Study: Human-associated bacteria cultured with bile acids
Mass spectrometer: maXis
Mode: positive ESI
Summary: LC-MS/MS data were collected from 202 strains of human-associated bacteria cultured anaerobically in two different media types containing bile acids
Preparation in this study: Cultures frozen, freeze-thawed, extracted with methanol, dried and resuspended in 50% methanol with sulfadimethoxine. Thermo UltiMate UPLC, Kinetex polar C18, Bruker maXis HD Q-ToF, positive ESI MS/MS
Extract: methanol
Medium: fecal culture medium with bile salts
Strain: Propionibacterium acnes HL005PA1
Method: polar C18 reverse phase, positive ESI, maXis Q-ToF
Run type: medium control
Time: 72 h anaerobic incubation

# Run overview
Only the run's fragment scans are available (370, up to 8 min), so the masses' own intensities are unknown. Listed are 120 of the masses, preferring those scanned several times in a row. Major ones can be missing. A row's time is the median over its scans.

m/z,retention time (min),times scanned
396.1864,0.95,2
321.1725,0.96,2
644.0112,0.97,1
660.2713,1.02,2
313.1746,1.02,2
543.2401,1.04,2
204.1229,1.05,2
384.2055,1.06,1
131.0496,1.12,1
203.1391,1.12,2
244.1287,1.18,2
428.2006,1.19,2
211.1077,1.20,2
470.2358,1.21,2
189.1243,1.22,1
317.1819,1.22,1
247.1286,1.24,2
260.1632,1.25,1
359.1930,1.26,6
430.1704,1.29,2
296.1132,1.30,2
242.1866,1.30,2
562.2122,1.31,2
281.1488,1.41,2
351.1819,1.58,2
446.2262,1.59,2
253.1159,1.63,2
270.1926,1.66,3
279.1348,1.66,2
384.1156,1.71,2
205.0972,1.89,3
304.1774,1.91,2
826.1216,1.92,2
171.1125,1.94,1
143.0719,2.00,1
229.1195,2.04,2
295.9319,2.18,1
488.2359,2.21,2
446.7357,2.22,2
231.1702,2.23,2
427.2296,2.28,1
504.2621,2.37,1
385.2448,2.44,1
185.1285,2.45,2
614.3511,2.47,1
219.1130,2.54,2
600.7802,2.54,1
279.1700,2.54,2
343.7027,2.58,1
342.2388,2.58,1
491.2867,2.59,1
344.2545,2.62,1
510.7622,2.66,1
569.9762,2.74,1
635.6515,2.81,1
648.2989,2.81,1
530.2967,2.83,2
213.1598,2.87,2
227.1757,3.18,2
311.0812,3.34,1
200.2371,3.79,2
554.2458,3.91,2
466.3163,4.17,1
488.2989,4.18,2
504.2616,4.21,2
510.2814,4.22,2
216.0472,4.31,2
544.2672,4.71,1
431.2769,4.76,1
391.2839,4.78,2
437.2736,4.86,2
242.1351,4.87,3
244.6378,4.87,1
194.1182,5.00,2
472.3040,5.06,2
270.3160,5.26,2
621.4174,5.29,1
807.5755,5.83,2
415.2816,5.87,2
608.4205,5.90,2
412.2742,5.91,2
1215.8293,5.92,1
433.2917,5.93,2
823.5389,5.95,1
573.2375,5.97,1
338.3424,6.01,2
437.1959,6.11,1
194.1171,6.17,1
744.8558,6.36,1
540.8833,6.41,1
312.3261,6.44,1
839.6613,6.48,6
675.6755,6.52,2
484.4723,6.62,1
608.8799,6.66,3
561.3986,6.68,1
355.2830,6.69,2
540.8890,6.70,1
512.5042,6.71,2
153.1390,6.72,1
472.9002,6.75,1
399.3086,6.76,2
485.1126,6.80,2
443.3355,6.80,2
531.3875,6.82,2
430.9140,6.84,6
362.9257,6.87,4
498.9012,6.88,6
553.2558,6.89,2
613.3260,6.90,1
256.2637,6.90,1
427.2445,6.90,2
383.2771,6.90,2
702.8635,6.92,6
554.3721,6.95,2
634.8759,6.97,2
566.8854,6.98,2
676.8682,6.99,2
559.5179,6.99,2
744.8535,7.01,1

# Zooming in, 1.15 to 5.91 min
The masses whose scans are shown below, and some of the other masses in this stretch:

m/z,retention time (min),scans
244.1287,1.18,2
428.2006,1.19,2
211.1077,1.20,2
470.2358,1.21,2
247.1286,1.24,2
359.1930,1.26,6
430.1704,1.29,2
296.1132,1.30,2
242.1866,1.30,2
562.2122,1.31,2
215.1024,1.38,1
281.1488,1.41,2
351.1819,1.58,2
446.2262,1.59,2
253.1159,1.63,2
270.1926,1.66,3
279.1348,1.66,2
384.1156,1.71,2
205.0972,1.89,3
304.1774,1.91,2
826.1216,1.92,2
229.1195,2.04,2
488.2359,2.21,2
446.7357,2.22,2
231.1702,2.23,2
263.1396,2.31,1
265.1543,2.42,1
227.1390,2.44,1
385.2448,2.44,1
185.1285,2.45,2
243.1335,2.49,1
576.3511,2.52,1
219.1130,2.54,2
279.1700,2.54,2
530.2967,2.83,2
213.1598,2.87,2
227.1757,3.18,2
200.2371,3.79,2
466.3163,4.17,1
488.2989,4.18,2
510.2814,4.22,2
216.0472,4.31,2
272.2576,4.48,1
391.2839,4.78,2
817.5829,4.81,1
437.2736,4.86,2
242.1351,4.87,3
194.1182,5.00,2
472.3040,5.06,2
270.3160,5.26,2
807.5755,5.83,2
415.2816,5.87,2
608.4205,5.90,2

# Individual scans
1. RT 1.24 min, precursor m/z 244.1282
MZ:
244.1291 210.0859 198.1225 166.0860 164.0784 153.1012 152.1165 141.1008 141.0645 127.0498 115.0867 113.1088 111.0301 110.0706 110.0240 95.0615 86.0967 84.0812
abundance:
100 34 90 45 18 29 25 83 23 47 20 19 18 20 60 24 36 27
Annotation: Composition C10H18N3O4+; not identified further. Likely class: Carboxylic acids and derivatives.
Annotated peaks:
  244.1291 = C10H18N3O4+ (precursor)
  198.1225 = C9H16N3O2+ loss of CH2O2
  166.0860 = C9H12NO2+ loss of CH6N2O2
  153.1012 = C8H13N2O+ loss of C2H5NO3
  127.0498 = C5H7N2O2+
  115.0867 = C5H11N2O+
  110.0706 = C5H8N3+
  110.0240 = C5H4NO2+
  86.0967 = C5H12N+
  84.0812 = C5H10N+

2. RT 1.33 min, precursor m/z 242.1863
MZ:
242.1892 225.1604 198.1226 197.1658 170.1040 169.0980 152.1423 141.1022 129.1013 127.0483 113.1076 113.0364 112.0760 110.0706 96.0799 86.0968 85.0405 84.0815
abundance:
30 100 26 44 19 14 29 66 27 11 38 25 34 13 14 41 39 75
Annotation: Likely formula C12H23N3O2 ([M+H]+, ion C12H24N3O2+).
Annotated peaks:
  225.1604 = C12H21N2O2+ loss of NH3
  198.1226 = C9H16N3O2+ loss of C3H8
  197.1658 = C11H21N2O+ loss of CH3NO
  169.0980 = C8H13N2O2+ loss of C4H11N
  141.1022 = C7H13N2O+
  129.1013 = C6H13N2O+
  113.1076 = C6H13N2+
  112.0760 = C6H10NO+
  110.0706 = C5H8N3+
  96.0799 = C6H10N+
  86.0968 = C5H12N+
  85.0405 = C3H5N2O+
  84.0815 = C5H10N+
Chance of each structure for C12H23N3O2 [M+H]+:
  3-(4-aminobutyl)-6-(2-methylpropyl)piperazine-2,5-dione, CC(C)CC1NC(=O)C(CCCCN)NC1=O, p=0.27
  3-(4-aminobutyl)-6-[(2S)-butan-2-yl]piperazine-2,5-dione, CCC(C)C1NC(=O)C(CCCCN)NC1=O (in silico), p=0.08
  none of these, p=0.65

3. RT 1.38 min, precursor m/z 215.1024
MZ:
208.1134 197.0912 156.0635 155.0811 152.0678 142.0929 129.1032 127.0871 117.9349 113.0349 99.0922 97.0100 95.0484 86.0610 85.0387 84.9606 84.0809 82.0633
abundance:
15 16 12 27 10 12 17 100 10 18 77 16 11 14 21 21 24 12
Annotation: Composition C9H15N2O4+; not identified further.
Annotated peaks:
  197.0912 = C9H13N2O3+ loss of H2O
  155.0811 = C7H11N2O2+ loss of C2H4O2
  127.0871 = C6H11N2O+ loss of C3H4O3
  113.0349 = C4H5N2O2+
  99.0922 = C5H11N2+
  95.0484 = C6H7O+
  85.0387 = C3H5N2O+
  84.0809 = C5H10N+

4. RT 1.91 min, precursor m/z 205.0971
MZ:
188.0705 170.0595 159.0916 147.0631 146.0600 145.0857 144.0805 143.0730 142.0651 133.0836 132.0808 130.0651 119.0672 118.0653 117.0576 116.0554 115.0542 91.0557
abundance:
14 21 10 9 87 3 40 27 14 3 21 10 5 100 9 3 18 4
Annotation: Neutral formula C11H12N2O2 ([M+H]+); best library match Tryptophan, SMILES NC(Cc1c[nH]c2ccccc12)C(=O)O.
Annotated peaks:
  188.0705 = C11H10NO2+ loss of NH3
  170.0595 = C11H8NO+ loss of H2O + NH3
  159.0916 = C10H11N2+ tryptophan immonium
  146.0600 = C9H8NO+ loss of C2H5NO
  144.0805 = C10H10N+ loss of CH3NO2
  143.0730 = C10H9N+•
  142.0651 = C10H8N+ loss of CH5NO2
  132.0808 = C9H10N+ (piece *Cc1c[nH]c2ccccc12)
  130.0651 = C9H8N+ indolylmethyl (quinolinium)
  118.0653 = C8H8N+ (piece *c1c[nH]c2ccccc12)
  115.0542 = C9H7+ loss of C2H6N2O2

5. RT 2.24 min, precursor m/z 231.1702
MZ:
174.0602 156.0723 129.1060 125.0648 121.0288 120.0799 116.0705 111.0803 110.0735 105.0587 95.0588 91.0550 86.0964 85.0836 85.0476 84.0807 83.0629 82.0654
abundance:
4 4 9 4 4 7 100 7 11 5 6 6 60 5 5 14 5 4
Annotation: Likely formula C11H22N2O3 ([M+H]+, ion C11H23N2O3+). Likely class: Carboxylic acids and derivatives.
Annotated peaks:
  121.0288 = C7H5O2+
  120.0799 = C8H10N+
  116.0705 = C5H10NO2+
  111.0803 = C7H11O+
  91.0550 = C7H7+
  86.0964 = C5H12N+
  84.0807 = C5H10N+

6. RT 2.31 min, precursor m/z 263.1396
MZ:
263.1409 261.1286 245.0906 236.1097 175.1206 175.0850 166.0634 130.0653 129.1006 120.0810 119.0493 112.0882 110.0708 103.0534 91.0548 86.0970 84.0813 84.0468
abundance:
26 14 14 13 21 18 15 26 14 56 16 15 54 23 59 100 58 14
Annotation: Composition C14H19N2O3+; not identified further.
Annotated peaks:
  263.1409 = C14H19N2O3+ (precursor)
  166.0634 = C9H10O3+•
  130.0653 = C9H8N+
  120.0810 = C8H10N+
  119.0493 = C8H7O+
  103.0534 = C8H7+
  91.0548 = C7H7+
  86.0970 = C5H12N+
  84.0813 = C5H10N+

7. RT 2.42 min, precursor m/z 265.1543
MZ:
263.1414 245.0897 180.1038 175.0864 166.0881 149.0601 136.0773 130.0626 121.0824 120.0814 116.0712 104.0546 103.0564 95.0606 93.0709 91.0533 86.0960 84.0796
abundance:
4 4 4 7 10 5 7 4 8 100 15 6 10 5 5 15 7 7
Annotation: Likely formula C14H20N2O3 ([M+H]+, ion C14H21N2O3+). Likely class: Carboxylic acids and derivatives.
Annotated peaks:
  175.0864 = C10H11N2O+ loss of C4H10O2
  149.0601 = C9H9O2+
  120.0814 = C8H10N+
  116.0712 = C5H10NO2+
  95.0606 = C5H7N2+
  91.0533 = C7H7+
  86.0960 = C5H12N+
Chance of each structure for C14H20N2O3 [M+H]+:
  2-(butylcarbamoylamino)-3-phenylpropanoic acid, CCCCNC(=O)NC(Cc1ccccc1)C(=O)O, p=0.05
  Phenamide, CC(C)(N)CC(=O)NC(Cc1ccccc1)C(=O)O, p=0.04
  2-(butan-2-ylcarbamoylamino)-3-phenylpropanoic acid, CCC(C)NC(=O)NC(Cc1ccccc1)C(=O)O, p=0.03
  none of these, p=0.88

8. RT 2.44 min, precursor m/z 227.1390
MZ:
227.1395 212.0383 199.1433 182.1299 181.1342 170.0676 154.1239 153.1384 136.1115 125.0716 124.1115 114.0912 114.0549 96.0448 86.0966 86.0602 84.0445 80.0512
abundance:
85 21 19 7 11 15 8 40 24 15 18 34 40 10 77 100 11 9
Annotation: [M+H]+ of C11H18N2O3. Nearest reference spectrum cyclo(L-Leu-L-4-Hyp), CC(C)CC1NC(=O)C2CC(O)CN2C1=O; the fit is partial, so an isomer is as likely.
Annotated peaks:
  227.1395 = C11H19N2O3+ (precursor)
  199.1433 = C10H19N2O2+ loss of CO
  181.1342 = C10H17N2O+ loss of CH2O2
  170.0676 = C7H10N2O3+•
  153.1384 = C9H17N2+ loss of C2H2O3
  136.1115 = C9H14N+ loss of C2H5NO3
  124.1115 = C8H14N+
  114.0912 = C6H12NO+
  114.0549 = C5H8NO2+
  86.0966 = C5H12N+
  86.0602 = C4H8NO+

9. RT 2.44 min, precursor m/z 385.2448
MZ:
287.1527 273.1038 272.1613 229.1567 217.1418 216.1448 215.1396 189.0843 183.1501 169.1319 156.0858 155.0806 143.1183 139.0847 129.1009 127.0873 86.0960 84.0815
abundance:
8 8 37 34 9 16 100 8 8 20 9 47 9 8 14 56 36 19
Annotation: Likely formula C18H32N4O5 ([M+H]+, ion C18H33N4O5+). Likely class: Polypeptides.
Annotated peaks:
  272.1613 = C12H22N3O4+
  215.1396 = C10H19N2O3+
  183.1501 = C10H19N2O+
  155.0806 = C7H11N2O2+
  143.1183 = C7H15N2O+
  127.0873 = C6H11N2O+
  86.0960 = C5H12N+
  84.0815 = C5H10N+
Chance of each structure for C18H32N4O5 [M+H]+:
  CC(C)CC(N)C(=O)NCC(=O)N1CCCC1C(=O)NC(C(=O)O)C(C)C (in silico), p=0.09
  CCC(C)C(N)C(=O)NCC(=O)N1CCCC1C(=O)NC(C(=O)O)C(C)C (in silico), p=0.06
  none of these, p=0.85

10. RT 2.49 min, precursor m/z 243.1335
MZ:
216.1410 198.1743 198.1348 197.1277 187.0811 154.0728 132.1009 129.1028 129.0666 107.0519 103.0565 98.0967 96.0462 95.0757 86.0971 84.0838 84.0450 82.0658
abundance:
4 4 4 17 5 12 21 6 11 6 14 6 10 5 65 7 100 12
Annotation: Composition C11H19N2O4+; not identified further. Likely class: Carboxylic acids and derivatives.
Annotated peaks:
  197.1277 = C10H17N2O2+ loss of CH2O2
  154.0728 = C7H10N2O2+•
  129.1028 = C6H13N2O+
  129.0666 = C5H9N2O2+
  98.0967 = C6H12N+
  86.0971 = C5H12N+
  84.0450 = C4H6NO+
  82.0658 = C5H8N+

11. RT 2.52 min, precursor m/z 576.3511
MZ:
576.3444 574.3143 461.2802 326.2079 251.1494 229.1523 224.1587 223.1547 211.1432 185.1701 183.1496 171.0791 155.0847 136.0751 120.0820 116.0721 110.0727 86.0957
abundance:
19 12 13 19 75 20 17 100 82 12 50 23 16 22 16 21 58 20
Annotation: Likely formula C28H45N7O6 ([M+H]+, ion C28H46N7O6+). Likely class: Polypeptides.
Annotated peaks:
  576.3444 = C28H46N7O6+ (precursor)
  461.2802 = C27H35N5O2+•
  211.1432 = C11H19N2O2+
  183.1496 = C10H19N2O+
  171.0791 = C10H9N3+•
  155.0847 = C12H11+
  136.0751 = C8H10NO+
  86.0957 = C5H12N+
Chance of each structure for C28H45N7O6 [M+H]+:
  CC(C)CC(NC(=O)C1CCCN1C(=O)C(CC(C)C)NC(=O)C(N)Cc1cnc[nH]1)C(=O)N1CCCC1C(=O)O, p=0.05
  CCC(C)C(NC(=O)C1CCCN1C(=O)C(NC(=O)C(N)Cc1cnc[nH]1)C(C)CC)C(=O)N1CCCC1C(=O)O (in silico), p=0.04
  CC(C)CC(N)C(=O)NC(Cc1cnc[nH]1)C(=O)N1CCCC1C(=O)NC(CC(C)C)C(=O)N1CCCC1C(=O)O (in silico), p=0.03
  none of these, p=0.88

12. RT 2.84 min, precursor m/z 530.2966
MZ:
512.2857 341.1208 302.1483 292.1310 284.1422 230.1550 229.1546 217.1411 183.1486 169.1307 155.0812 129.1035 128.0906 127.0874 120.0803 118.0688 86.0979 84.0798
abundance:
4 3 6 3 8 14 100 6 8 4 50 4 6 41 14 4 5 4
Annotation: Likely formula C27H39N5O6 ([M+H]+, ion C27H40N5O6+). Likely class: Polypeptides.
Annotated peaks:
  302.1483 = C16H20N3O3+
  284.1422 = C21H18N+
  229.1546 = C11H21N2O3+
  183.1486 = C10H19N2O+
  155.0812 = C7H11N2O2+
  127.0874 = C6H11N2O+
  120.0803 = C8H10N+
  84.0798 = C5H10N+
Chance of each structure for C27H39N5O6 [M+H]+:
  CCC(C)C(NC(=O)C1CCCN1C(=O)C(Cc1ccccc1)NC(=O)C1CCCN1C(=O)CN)C(=O)O, p=0.49
  CC(C)CC(NC(=O)C1CCCN1C(=O)C(Cc1ccccc1)NC(=O)C1CCCN1C(=O)CN)C(=O)O, p=0.21
  none of these, p=0.30

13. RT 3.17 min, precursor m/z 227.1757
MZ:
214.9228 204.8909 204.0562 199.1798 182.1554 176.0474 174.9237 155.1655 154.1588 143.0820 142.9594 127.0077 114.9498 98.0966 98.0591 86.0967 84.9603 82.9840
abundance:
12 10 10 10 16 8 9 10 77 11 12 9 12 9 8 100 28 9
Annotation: Composition C12H23N2O2+; not identified further. Likely class: Carboxylic acids and derivatives.
Annotated peaks:
  199.1798 = C11H23N2O+ loss of CO
  154.1588 = C10H20N+ loss of C2H3NO2
  143.0820 = C6H11N2O2+ loss of C6H12
  98.0966 = C6H12N+
  98.0591 = C5H8NO+
  86.0967 = C5H12N+

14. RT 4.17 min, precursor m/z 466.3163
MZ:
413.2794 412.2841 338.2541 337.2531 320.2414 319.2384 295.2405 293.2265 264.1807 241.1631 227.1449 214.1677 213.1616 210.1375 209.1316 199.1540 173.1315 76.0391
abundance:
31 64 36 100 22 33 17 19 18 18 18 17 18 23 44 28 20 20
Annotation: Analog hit: Val-CA | CC(C)C(NC(=O)CCC(C)C1CCC2C3C(O)CC4CC(O)CCC4(C)C3CC(O)C12C)C(=O)O | [M+H]+ | delta -42.0470 | -C3H6. So [M+H]+ of C26H43NO6. Treat the relationship as a lead only.
Annotated peaks:
  412.2841 = C26H38NO3+ loss of 3 H2O
  337.2531 = C24H33O+
  320.2414 = C16H34NO5+
  209.1316 = C16H17+
  173.1315 = C13H17+
  76.0391 = C2H6NO2+

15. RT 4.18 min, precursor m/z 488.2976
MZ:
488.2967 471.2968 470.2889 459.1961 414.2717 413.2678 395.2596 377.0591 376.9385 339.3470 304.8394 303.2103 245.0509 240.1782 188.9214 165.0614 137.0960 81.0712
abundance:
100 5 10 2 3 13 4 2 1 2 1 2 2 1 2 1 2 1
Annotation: Comes out with scan 14, and together they fit one molecule, C26H43NO6, as [M+H]+ there and [M+Na]+ here. [M+Na]+ of C26H43NO6; a weak lead is glycocholic acid, CC(CCC(=O)NCC(=O)O)C1CCC2C3C(O)CC4CC(O)CCC4(C)C3CC(O)C12C or something close to it. Likely class: Steroids and steroid derivatives.
Annotated peaks:
  488.2967 = C26H43NNaO6+ (precursor)
  471.2968 = C26H42NNaO5+•
  470.2889 = C26H41NNaO5+ loss of H2O
  395.2596 = C26H35O3+
  303.2103 = C23H27+
  137.0960 = C9H13O+

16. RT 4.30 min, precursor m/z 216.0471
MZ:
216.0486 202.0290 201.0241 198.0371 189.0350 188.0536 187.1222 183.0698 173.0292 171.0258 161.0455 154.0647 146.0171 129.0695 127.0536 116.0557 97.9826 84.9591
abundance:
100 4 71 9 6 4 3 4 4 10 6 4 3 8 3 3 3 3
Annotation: Likely formula C12H9NOS ([M+H]+, ion C12H10NOS+).
Annotated peaks:
  216.0486 = C12H10NOS+ (precursor)
  201.0241 = C11H7NOS+•
  198.0371 = C12H8NS+ loss of H2O
  188.0536 = C11H10NS+ loss of CO
  171.0258 = C11H7S+ loss of CH3NO
  154.0647 = C11H8N+ loss of CH2OS
  129.0695 = C10H9+ loss of C2HNOS
  127.0536 = C10H7+ loss of C2H3NOS

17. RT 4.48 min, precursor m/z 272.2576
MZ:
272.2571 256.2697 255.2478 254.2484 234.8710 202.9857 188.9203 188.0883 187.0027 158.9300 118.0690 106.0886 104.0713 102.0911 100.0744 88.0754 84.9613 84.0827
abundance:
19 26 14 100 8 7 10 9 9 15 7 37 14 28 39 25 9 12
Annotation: Composition C16H34NO2+; not identified further.
Annotated peaks:
  272.2571 = C16H34NO2+ (precursor)
  254.2484 = C16H32NO+ loss of H2O
  104.0713 = C4H10NO2+
  102.0911 = C5H12NO+
  88.0754 = C4H10NO+

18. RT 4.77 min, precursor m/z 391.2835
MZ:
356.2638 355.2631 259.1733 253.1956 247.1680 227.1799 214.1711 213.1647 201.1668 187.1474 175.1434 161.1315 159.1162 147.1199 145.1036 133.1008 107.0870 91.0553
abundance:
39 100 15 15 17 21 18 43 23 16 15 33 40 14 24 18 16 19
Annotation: Composition C24H39O4+; not identified further. Likely class: Steroids and steroid derivatives.
Annotated peaks:
  355.2631 = C24H35O2+ loss of 2 H2O
  247.1680 = C16H23O2+
  227.1799 = C17H23+
  214.1711 = C16H22+•
  213.1647 = C16H21+
  187.1474 = C14H19+
  161.1315 = C12H17+
  159.1162 = C12H15+
  133.1008 = C10H13+
Chance of each structure:
  7alpha-hydroxy-3-oxo-5beta-cholan-24-oate, CC(CCC(=O)O)C1CCC2C3C(O)CC4CC(=O)CCC4(C)C3CCC12C as [M+H]+, p=0.07
  cholic acid, CC(CCC(=O)O)C1CCC2C3C(O)CC4CC(O)CCC4(C)C3CC(O)C12C as [M+H-H2O]+, p=0.05
  3beta,6beta-Dihydroxychol-4-en-24-oic Acid, CC(CCC(=O)O)C1CCC2C3CC(O)C4=CC(O)CCC4(C)C3CCC12C as [M+H]+, p=0.04
  none of these, p=0.84

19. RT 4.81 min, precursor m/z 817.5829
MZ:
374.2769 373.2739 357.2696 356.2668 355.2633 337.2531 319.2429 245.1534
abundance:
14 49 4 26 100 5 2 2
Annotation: Composition C48H81O10+; not identified further. Likely class: Steroids and steroid derivatives.
Annotated peaks:
  373.2739 = C24H37O3+
  355.2633 = C24H35O2+
  337.2531 = C24H33O+

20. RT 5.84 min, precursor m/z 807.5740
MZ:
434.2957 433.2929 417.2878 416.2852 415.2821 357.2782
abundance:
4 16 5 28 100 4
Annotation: Composition C48H80NaO8+; not identified further. Likely class: Steroids and steroid derivatives.

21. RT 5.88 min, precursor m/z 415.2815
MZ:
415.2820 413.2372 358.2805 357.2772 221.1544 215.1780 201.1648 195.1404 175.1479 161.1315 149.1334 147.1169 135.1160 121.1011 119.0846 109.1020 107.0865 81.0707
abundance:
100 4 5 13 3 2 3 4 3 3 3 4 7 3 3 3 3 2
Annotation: [M+Na]+ of C24H40O4: ChenoDeoxyCholic acid, CC(CCC(=O)O)C1CCC2C3C(O)CC4CC(O)CCC4(C)C3CCC12C, or an isomer much like it. Likely class: Steroids and steroid derivatives.
Annotated peaks:
  415.2820 = C24H40NaO4+ (precursor)
  221.1544 = C14H21O2+
  201.1648 = C15H21+
  175.1479 = C13H19+
  161.1315 = C12H17+
  149.1334 = C11H17+
  147.1169 = C11H15+
  135.1160 = C10H15+
  121.1011 = C9H13+
  119.0846 = C9H11+
  109.1020 = C8H13+
  81.0707 = C6H9+

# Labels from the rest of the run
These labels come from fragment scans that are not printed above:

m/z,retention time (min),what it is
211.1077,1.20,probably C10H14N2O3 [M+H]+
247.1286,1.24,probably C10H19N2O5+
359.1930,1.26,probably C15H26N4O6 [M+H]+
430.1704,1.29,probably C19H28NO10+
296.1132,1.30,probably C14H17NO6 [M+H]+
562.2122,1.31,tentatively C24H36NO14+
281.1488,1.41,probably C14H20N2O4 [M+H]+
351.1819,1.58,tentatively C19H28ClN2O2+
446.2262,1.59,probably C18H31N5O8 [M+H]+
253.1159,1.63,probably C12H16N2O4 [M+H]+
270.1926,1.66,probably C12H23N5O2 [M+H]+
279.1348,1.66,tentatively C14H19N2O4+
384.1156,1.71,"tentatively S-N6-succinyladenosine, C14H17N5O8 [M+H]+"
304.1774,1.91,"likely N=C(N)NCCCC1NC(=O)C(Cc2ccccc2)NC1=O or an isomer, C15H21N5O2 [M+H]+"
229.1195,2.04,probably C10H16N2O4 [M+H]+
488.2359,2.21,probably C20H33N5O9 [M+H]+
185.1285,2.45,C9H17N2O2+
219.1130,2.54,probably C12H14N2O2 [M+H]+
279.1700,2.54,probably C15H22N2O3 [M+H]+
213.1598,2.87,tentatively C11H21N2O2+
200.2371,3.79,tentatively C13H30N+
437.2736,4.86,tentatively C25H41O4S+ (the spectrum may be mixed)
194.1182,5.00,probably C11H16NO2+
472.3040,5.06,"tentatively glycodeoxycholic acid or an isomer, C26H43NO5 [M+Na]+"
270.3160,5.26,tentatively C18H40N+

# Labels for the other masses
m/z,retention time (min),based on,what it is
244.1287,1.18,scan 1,C10H18N3O4+
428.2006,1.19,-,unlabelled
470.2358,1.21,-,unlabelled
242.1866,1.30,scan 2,probably C12H23N3O2 [M+H]+
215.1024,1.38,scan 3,C9H15N2O4+
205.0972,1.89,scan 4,"putatively Tryptophan, C11H12N2O2 [M+H]+"
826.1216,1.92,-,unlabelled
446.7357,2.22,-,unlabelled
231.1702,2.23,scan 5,probably C11H22N2O3 [M+H]+
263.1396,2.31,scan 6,C14H19N2O3+
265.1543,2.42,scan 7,probably C14H20N2O3 [M+H]+
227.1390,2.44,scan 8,"tentatively cyclo(L-Leu-L-4-Hyp) or an isomer, C11H18N2O3 [M+H]+"
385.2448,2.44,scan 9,probably C18H32N4O5 [M+H]+
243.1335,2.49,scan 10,C11H19N2O4+
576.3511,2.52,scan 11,probably C28H45N7O6 [M+H]+
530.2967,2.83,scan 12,probably C27H39N5O6 [M+H]+
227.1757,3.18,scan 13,C12H23N2O2+
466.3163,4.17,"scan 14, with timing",probably [M+H]+ of the molecule that gives 488.2989 (tentatively glycocholic acid or an isomer)
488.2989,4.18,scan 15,"tentatively glycocholic acid or an isomer, C26H43NO6 [M+Na]+"
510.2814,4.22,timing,probably [M+2Na-H]+ of the molecule that gives 488.2989 (tentatively glycocholic acid or an isomer)
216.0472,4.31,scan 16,probably C12H9NOS [M+H]+
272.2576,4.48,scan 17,C16H34NO2+
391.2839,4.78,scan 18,C24H39O4+
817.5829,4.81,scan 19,C48H81O10+
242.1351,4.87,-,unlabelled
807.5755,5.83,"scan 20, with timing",probably [2M+Na]+ of the molecule that gives 415.2816 (ChenoDeoxyCholic acid or an isomer)
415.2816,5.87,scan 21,"ChenoDeoxyCholic acid or an isomer, C24H40O4 [M+Na]+"
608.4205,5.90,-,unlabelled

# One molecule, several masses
- At 4.18 min, 3 masses probably come from one molecule, tentatively glycocholic acid or an isomer (C26H43NO6): 488.2989 [M+Na]+, 466.3163 [M+H]+ and 510.2814 [M+2Na-H]+.
- At 5.87 min, 2 masses probably come from one molecule, ChenoDeoxyCholic acid or an isomer (C24H40O4): 415.2816 [M+Na]+ and 807.5755 [2M+Na]+.